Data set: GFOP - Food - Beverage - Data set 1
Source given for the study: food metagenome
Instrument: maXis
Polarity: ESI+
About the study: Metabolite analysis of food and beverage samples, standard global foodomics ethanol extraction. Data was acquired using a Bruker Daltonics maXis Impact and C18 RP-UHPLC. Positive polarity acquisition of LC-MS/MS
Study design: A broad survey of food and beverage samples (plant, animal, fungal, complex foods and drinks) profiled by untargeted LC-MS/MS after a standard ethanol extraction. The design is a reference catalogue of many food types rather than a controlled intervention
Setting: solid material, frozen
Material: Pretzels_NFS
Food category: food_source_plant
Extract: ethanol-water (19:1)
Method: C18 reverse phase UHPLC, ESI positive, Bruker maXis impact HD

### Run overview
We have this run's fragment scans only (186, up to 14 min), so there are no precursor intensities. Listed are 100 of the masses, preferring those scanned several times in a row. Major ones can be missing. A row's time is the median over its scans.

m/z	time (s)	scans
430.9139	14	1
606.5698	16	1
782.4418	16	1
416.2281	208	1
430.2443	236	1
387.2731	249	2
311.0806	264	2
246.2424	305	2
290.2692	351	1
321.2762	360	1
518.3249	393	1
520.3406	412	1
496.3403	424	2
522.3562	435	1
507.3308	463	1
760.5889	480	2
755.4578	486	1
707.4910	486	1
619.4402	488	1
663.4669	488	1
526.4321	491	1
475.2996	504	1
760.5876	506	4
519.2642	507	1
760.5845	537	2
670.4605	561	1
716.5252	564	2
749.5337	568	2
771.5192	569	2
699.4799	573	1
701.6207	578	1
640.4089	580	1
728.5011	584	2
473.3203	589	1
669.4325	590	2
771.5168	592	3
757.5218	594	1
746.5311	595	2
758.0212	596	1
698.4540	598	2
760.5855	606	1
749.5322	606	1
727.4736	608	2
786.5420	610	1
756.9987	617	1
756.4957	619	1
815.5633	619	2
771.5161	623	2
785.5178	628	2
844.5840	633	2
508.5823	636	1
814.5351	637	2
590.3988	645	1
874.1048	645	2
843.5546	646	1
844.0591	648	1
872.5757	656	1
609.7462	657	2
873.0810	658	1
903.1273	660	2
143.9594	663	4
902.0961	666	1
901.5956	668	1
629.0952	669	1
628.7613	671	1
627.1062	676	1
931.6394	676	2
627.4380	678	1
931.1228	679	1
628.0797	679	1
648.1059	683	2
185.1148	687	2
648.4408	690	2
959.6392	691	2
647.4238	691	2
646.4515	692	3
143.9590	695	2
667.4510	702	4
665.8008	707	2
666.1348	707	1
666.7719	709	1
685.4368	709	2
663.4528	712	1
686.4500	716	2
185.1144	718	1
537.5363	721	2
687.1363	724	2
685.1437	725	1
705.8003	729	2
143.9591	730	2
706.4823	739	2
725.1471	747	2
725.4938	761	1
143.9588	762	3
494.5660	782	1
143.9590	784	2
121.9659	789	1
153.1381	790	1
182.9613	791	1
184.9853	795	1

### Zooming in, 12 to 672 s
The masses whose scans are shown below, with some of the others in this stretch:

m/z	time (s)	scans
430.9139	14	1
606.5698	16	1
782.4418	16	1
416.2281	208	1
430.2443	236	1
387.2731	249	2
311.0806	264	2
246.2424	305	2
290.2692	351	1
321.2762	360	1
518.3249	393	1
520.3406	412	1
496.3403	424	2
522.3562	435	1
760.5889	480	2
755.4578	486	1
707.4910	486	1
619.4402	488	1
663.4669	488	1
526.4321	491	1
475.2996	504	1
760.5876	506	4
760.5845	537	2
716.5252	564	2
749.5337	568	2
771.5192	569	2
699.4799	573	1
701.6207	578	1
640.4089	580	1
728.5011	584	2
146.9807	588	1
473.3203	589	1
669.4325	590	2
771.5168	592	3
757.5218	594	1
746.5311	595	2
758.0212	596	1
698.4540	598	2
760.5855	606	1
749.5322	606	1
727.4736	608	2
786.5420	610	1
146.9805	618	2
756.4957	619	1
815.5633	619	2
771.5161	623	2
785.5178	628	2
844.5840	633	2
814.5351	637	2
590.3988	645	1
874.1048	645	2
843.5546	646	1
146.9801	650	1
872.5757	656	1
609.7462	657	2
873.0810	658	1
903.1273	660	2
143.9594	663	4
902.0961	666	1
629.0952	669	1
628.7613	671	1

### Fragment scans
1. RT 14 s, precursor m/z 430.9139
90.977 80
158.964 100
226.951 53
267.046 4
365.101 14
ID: Reads as salt cluster ion. Confidence 0.84.

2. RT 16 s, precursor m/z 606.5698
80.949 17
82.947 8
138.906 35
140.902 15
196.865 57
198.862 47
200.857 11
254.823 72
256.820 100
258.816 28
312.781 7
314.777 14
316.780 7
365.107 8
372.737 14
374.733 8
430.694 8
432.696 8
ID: Reads as inorganic or metal-containing ion. Confidence 0.80.

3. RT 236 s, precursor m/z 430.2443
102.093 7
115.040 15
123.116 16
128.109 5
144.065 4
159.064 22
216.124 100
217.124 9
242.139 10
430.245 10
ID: [M+H]+ of C21H35NO8, probably COC(=O)CCC(=O)OCCN1C(C)(C)CC(OC(=O)CCC(=O)OC)CC1(C)C. Confidence 0.78.
Chance of each structure for C21H35NO8 [M+H]+:
COC(=O)CCC(=O)OCCN1C(C)(C)CC(OC(=O)CCC(=O)OC)CC1(C)C (0.78)
something else (0.22)
Annotated peaks:
123.116: C9H15+
144.065: C6H10NO3+
159.064: C7H11O4+ from *CCOC(=O)CCC(=O)OC
216.124: C10H18NO4+
242.139: C12H20NO4+
430.245: precursor

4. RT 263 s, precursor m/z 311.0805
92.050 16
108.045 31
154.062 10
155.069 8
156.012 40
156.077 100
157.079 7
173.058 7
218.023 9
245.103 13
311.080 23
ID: [M+H]+ of C12H14N4O4S, probably Sulfadimethoxine, COc1cc(NS(=O)(=O)c2ccc(N)cc2)nc(OC)n1. Confidence 0.79. Class: Benzene and substituted derivatives.
Chance of each structure for C12H14N4O4S [M+H]+:
Sulfadimethoxine, COc1cc(NS(=O)(=O)c2ccc(N)cc2)nc(OC)n1 (0.79)
sulphamoprine, COc1cc(OC)nc(NS(=O)(=O)c2ccc(N)cc2)n1 (0.09)
Sulfadoxine, COc1ncnc(NS(=O)(=O)c2ccc(N)cc2)c1OC (0.05)
something else (0.07)
Annotated peaks:
92.050: C6H6N+ from *c1ccc(N)cc1
108.045: C6H6NO+
154.062: C6H8N3O2+ from *Nc1cc(OC)nc(OC)n1
156.012: C6H6NO2S+ from *S(=O)(=O)c1ccc(N)cc1
156.077: C6H10N3O2+ from *Nc1cc(OC)nc(OC)n1
218.023: C6H8N3O4S+ from *S(=O)(=O)Nc1cc(OC)nc(OC)n1
245.103: C12H13N4O2+
311.080: precursor

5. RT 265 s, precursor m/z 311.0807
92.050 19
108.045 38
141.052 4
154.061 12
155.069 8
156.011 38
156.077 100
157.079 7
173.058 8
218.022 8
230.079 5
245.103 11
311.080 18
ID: [M+H]+ of C12H14N4O4S, probably Sulfadimethoxine, COc1cc(NS(=O)(=O)c2ccc(N)cc2)nc(OC)n1. Confidence 0.79. Class: Benzene and substituted derivatives.
Chance of each structure for C12H14N4O4S [M+H]+:
Sulfadimethoxine, COc1cc(NS(=O)(=O)c2ccc(N)cc2)nc(OC)n1 (0.79)
sulphamoprine, COc1cc(OC)nc(NS(=O)(=O)c2ccc(N)cc2)n1 (0.09)
Sulfadoxine, COc1ncnc(NS(=O)(=O)c2ccc(N)cc2)c1OC (0.05)
something else (0.07)
Annotated peaks:
92.050: C6H6N+ from *c1ccc(N)cc1
108.045: C6H6NO+
154.061: C6H8N3O2+ from *Nc1cc(OC)nc(OC)n1
156.011: C6H6NO2S+ from *S(=O)(=O)c1ccc(N)cc1
156.077: C6H10N3O2+ from *Nc1cc(OC)nc(OC)n1
218.022: C6H8N3O4S+ from *S(=O)(=O)Nc1cc(OC)nc(OC)n1
245.103: C12H13N4O2+
311.080: precursor

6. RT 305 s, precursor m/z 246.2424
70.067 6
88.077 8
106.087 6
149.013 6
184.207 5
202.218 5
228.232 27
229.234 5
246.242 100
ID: Ion C14H32NO2+, likely [M+H]+ of C14H31NO2; structure open. A better scan would help confirm this. Confidence 0.84.
Chance of each structure for C14H31NO2 [M+H]+:
3-(undecylamino)propane-1,2-diol, CCCCCCCCCCCNCC(O)CO (0.20)
something else (0.80)
Annotated peaks:
106.087: C4H12NO2+
184.207: C12H26N+
228.232: C14H30NO+
246.242: precursor

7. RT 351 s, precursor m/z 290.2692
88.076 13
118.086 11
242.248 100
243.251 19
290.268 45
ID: Ion C16H36NO3+, likely [M+H]+ of C16H35NO3; structure open. Confidence 0.81. Class: Organonitrogen compounds.
Chance of each structure for C16H35NO3 [M+H]+:
N,N-bis(2-hydroxyethyl)dodecan-1-amine oxide, CCCCCCCCCCCC[N+]([O-])(CCO)CCO (0.46)
something else (0.54)
Annotated peaks:
88.076: C4H10NO+
118.086: C5H12NO2+
242.248: C15H32NO+
290.268: precursor

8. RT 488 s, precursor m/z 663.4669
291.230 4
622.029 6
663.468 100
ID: Ion formula C33H68NaO11+; adduct and structure open. This ion alone may not settle the call.

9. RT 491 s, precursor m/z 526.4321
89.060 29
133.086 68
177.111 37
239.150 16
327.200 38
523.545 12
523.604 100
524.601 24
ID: Ion C27H60NO8+, likely [M+NH4]+ of C27H56O8; structure open. Confidence 0.73. Class: Organooxygen compounds. A better scan would help confirm this.
Chance of each structure for C27H56O8 [M+NH4]+:
CCCCCCCCCCCCCOCCOCCOCCOCCOCCOCCOCCO (0.13)
CC(C)CCCCCCCCCCOCCOCCOCCOCCOCCOCCOCCO (0.11)
something else (0.76)
Annotated peaks:
239.150: C10H23O6+
327.200: C14H31O8+

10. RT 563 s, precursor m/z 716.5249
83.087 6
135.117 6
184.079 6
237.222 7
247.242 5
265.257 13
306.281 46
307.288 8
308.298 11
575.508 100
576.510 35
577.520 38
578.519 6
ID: Ion formula C39H75NO8P+; adduct and structure open.

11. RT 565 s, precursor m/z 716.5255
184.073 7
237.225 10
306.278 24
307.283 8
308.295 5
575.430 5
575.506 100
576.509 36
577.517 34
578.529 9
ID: Ion formula probably C39H75NO8P+. A better scan would help confirm this. Confidence 0.83.
Annotated peaks:
184.073: C5H15NO4P+
306.278: C20H36NO+
308.295: C20H38NO+
575.506: C37H67O4+
577.517: C37H69O4+

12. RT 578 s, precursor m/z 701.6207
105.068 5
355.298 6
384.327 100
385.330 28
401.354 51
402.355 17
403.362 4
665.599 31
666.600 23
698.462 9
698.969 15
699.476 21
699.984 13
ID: Ion formula probably C44H81N2O4+. Confidence 0.67. Class: Fatty Acyls.
Chance of each structure for C44H80N2O4 [M+H]+:
CCCCCCC(O)CCCCCCCCCCC(=O)NCc1cccc(CNC(=O)CCCCCCCCCCC(O)CCCCCC)c1 (0.28)
CCCCCCC(O)CCCCCCCCCCC(=O)NCc1ccc(CNC(=O)CCCCCCCCCCC(O)CCCCCC)cc1 (0.17)
CCCCCCCC(O)CCCCCCCCCC(=O)NCc1cccc(CNC(=O)CCCCCCCCCC(O)CCCCCCC)c1 (0.03)
something else (0.52)
Annotated peaks:
384.327: C26H42NO+
401.354: C26H45N2O+
665.599: C44H77N2O2+

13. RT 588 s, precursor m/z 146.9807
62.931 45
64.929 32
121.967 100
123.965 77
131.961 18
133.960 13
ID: Reads as inorganic or metal-containing ion. Confidence 0.80.

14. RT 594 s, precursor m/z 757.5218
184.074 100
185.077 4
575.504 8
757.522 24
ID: Ion formula probably C41H75NO9P+. What was isolated is the M+1 isotope of that ion. Confidence 0.67.

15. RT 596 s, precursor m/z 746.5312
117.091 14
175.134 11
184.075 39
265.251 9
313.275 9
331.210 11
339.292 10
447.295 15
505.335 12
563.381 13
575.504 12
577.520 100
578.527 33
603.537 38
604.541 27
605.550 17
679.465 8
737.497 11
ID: No annotation.

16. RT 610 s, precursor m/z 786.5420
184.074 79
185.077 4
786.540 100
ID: Ion formula probably C46H77NO7P+. This ion alone may not settle the call. Confidence 0.68.
Annotated peaks:
184.074: C5H15NO4P+
786.540: precursor

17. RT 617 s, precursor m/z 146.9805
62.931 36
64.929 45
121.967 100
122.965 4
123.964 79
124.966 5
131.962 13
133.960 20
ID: Reads as inorganic or metal-containing ion. Confidence 0.80.

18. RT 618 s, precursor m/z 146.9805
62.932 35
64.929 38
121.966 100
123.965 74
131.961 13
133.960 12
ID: Reads as inorganic or metal-containing ion. Confidence 0.80.

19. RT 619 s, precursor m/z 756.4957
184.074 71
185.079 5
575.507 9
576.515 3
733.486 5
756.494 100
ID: Tentatively the lipid PC 36:8 (C44H72NO8P, [M+H-H2O]+). A better scan would help confirm this. Confidence 0.70.
Annotated peaks:
184.074: C5H15NO4P+
575.507: C40H65NO+•
576.515: C40H66NO+
756.494: precursor

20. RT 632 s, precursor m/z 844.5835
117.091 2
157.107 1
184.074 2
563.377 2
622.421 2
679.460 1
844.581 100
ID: Ion formula probably C49H83NO8P+. A better scan would help confirm this. Confidence 0.74.
Annotated peaks:
117.091: C6H13O2+
184.074: C5H15NO4P+
622.421: C35H61NO6P+
844.581: precursor

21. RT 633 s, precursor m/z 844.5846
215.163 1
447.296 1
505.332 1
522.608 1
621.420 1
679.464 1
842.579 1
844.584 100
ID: Ion formula probably C49H83NO8P+. A better scan would help confirm this.

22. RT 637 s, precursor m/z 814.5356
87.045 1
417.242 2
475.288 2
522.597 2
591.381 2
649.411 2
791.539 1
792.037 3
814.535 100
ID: Ion formula probably C47H77NO8P+. A better scan would help confirm this.

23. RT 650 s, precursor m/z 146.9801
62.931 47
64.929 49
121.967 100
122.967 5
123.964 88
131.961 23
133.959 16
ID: Reads as inorganic or metal-containing ion. Confidence 0.80.

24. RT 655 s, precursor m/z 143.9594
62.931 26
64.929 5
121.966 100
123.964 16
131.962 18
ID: Reads as inorganic or metal-containing ion. Confidence 0.80.

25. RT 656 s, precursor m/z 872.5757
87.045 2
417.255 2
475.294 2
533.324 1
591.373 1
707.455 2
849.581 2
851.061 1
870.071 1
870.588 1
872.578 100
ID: Ion formula probably C50H83NO9P+. A better scan would help confirm this.

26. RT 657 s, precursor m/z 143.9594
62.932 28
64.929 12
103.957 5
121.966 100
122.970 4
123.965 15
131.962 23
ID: Reads as inorganic or metal-containing ion. Confidence 0.80.

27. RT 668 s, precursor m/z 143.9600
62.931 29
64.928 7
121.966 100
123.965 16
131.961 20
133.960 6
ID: Reads as inorganic or metal-containing ion. Confidence 0.80.

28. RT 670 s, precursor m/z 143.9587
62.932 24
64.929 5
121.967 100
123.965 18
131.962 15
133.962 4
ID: Reads as inorganic or metal-containing ion. Confidence 0.80.

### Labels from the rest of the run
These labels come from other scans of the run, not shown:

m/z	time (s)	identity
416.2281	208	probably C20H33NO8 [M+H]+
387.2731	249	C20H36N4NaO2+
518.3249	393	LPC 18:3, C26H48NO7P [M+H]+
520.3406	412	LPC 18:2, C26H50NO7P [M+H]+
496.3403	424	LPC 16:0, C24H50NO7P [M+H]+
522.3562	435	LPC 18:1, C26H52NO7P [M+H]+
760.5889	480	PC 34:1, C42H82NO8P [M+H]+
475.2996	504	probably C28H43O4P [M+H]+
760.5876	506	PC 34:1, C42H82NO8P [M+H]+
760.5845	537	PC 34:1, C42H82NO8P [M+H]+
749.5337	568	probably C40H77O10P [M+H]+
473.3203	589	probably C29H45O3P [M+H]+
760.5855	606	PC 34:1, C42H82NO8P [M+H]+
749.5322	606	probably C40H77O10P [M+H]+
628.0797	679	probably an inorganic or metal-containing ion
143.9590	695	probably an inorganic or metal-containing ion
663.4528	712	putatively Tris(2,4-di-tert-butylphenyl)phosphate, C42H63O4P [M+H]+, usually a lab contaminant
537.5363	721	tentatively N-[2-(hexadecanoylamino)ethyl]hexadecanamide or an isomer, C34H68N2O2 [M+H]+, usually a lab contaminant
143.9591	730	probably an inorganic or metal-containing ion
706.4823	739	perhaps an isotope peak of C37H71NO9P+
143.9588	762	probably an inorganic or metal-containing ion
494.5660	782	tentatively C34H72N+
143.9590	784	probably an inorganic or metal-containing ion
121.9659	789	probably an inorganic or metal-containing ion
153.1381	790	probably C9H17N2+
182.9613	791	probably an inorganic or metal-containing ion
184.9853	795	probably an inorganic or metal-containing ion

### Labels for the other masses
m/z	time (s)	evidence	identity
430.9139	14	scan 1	probably a salt cluster ion
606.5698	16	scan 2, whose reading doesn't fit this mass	not assigned
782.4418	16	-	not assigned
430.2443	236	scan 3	likely COC(=O)CCC(=O)OCCN1C(C)(C)CC(OC(=O)CCC(=O)OC)CC1(C)C, C21H35NO8 [M+H]+, usually a lab contaminant
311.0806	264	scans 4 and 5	likely Sulfadimethoxine, C12H14N4O4S [M+H]+, often an added standard
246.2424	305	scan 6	probably C14H31NO2 [M+H]+
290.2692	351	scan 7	probably C16H35NO3 [M+H]+
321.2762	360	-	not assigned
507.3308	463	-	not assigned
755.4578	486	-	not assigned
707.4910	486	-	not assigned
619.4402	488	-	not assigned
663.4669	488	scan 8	probably C33H68NaO11+
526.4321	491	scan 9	probably C27H56O8 [M+NH4]+
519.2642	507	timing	probably [M+2Na-H]+ of the molecule that gives 475.2996 (C28H43O4P)
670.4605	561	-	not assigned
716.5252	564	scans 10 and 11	probably C39H75NO8P+
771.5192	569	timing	probably [M+Na]+ of the molecule that gives 749.5337 (C40H77O10P)
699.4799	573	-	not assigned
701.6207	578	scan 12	tentatively C44H81N2O4+
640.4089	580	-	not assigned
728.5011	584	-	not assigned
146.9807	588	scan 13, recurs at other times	probably an inorganic or metal-containing ion (perhaps background, or a peak's tail)
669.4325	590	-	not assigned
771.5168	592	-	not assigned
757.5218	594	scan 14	perhaps an isotope peak of C41H75NO9P+
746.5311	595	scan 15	not assigned
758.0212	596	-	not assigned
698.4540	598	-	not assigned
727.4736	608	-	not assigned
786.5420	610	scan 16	tentatively C46H77NO7P+
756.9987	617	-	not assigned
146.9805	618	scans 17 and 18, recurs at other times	probably an inorganic or metal-containing ion (perhaps background, or a peak's tail)
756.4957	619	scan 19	tentatively PC 36:8, C44H72NO8P [M+H-H2O]+
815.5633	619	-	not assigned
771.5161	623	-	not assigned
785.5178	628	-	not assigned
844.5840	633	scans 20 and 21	tentatively C49H83NO8P+
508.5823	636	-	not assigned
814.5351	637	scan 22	tentatively C47H77NO8P+
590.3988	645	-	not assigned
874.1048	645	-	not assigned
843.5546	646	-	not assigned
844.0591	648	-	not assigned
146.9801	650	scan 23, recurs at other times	probably an inorganic or metal-containing ion (perhaps background, or a peak's tail)
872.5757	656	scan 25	tentatively C50H83NO9P+
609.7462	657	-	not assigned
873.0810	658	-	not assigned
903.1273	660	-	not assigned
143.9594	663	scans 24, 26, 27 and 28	probably an inorganic or metal-containing ion
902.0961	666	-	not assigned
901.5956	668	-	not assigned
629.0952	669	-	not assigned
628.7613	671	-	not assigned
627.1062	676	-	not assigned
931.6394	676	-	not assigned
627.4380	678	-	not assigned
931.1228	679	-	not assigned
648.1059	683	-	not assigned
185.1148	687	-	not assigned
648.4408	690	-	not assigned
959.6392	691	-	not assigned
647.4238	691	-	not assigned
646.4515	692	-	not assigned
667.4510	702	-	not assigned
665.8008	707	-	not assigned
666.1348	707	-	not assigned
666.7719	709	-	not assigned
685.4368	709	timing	probably [M+Na]+ of the molecule that gives 663.4528 (putatively Tris(2,4-di-tert-butylphenyl)phosphate), usually a lab contaminant
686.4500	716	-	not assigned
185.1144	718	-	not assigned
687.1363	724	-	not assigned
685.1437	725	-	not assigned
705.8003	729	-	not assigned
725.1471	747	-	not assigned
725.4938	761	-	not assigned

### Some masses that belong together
- At 504 s, 2 masses probably come from one molecule, C28H43O4P: 475.2996 [M+H]+ and 519.2642 [M+2Na-H]+.
- At 568 s, 2 masses probably come from one molecule, C40H77O10P: 749.5337 [M+H]+ and 771.5192 [M+Na]+.
- At 712 s, 2 masses probably come from one molecule, putatively Tris(2,4-di-tert-butylphenyl)phosphate (C42H63O4P), usually a lab contaminant: 663.4528 [M+H]+ and 685.4368 [M+Na]+.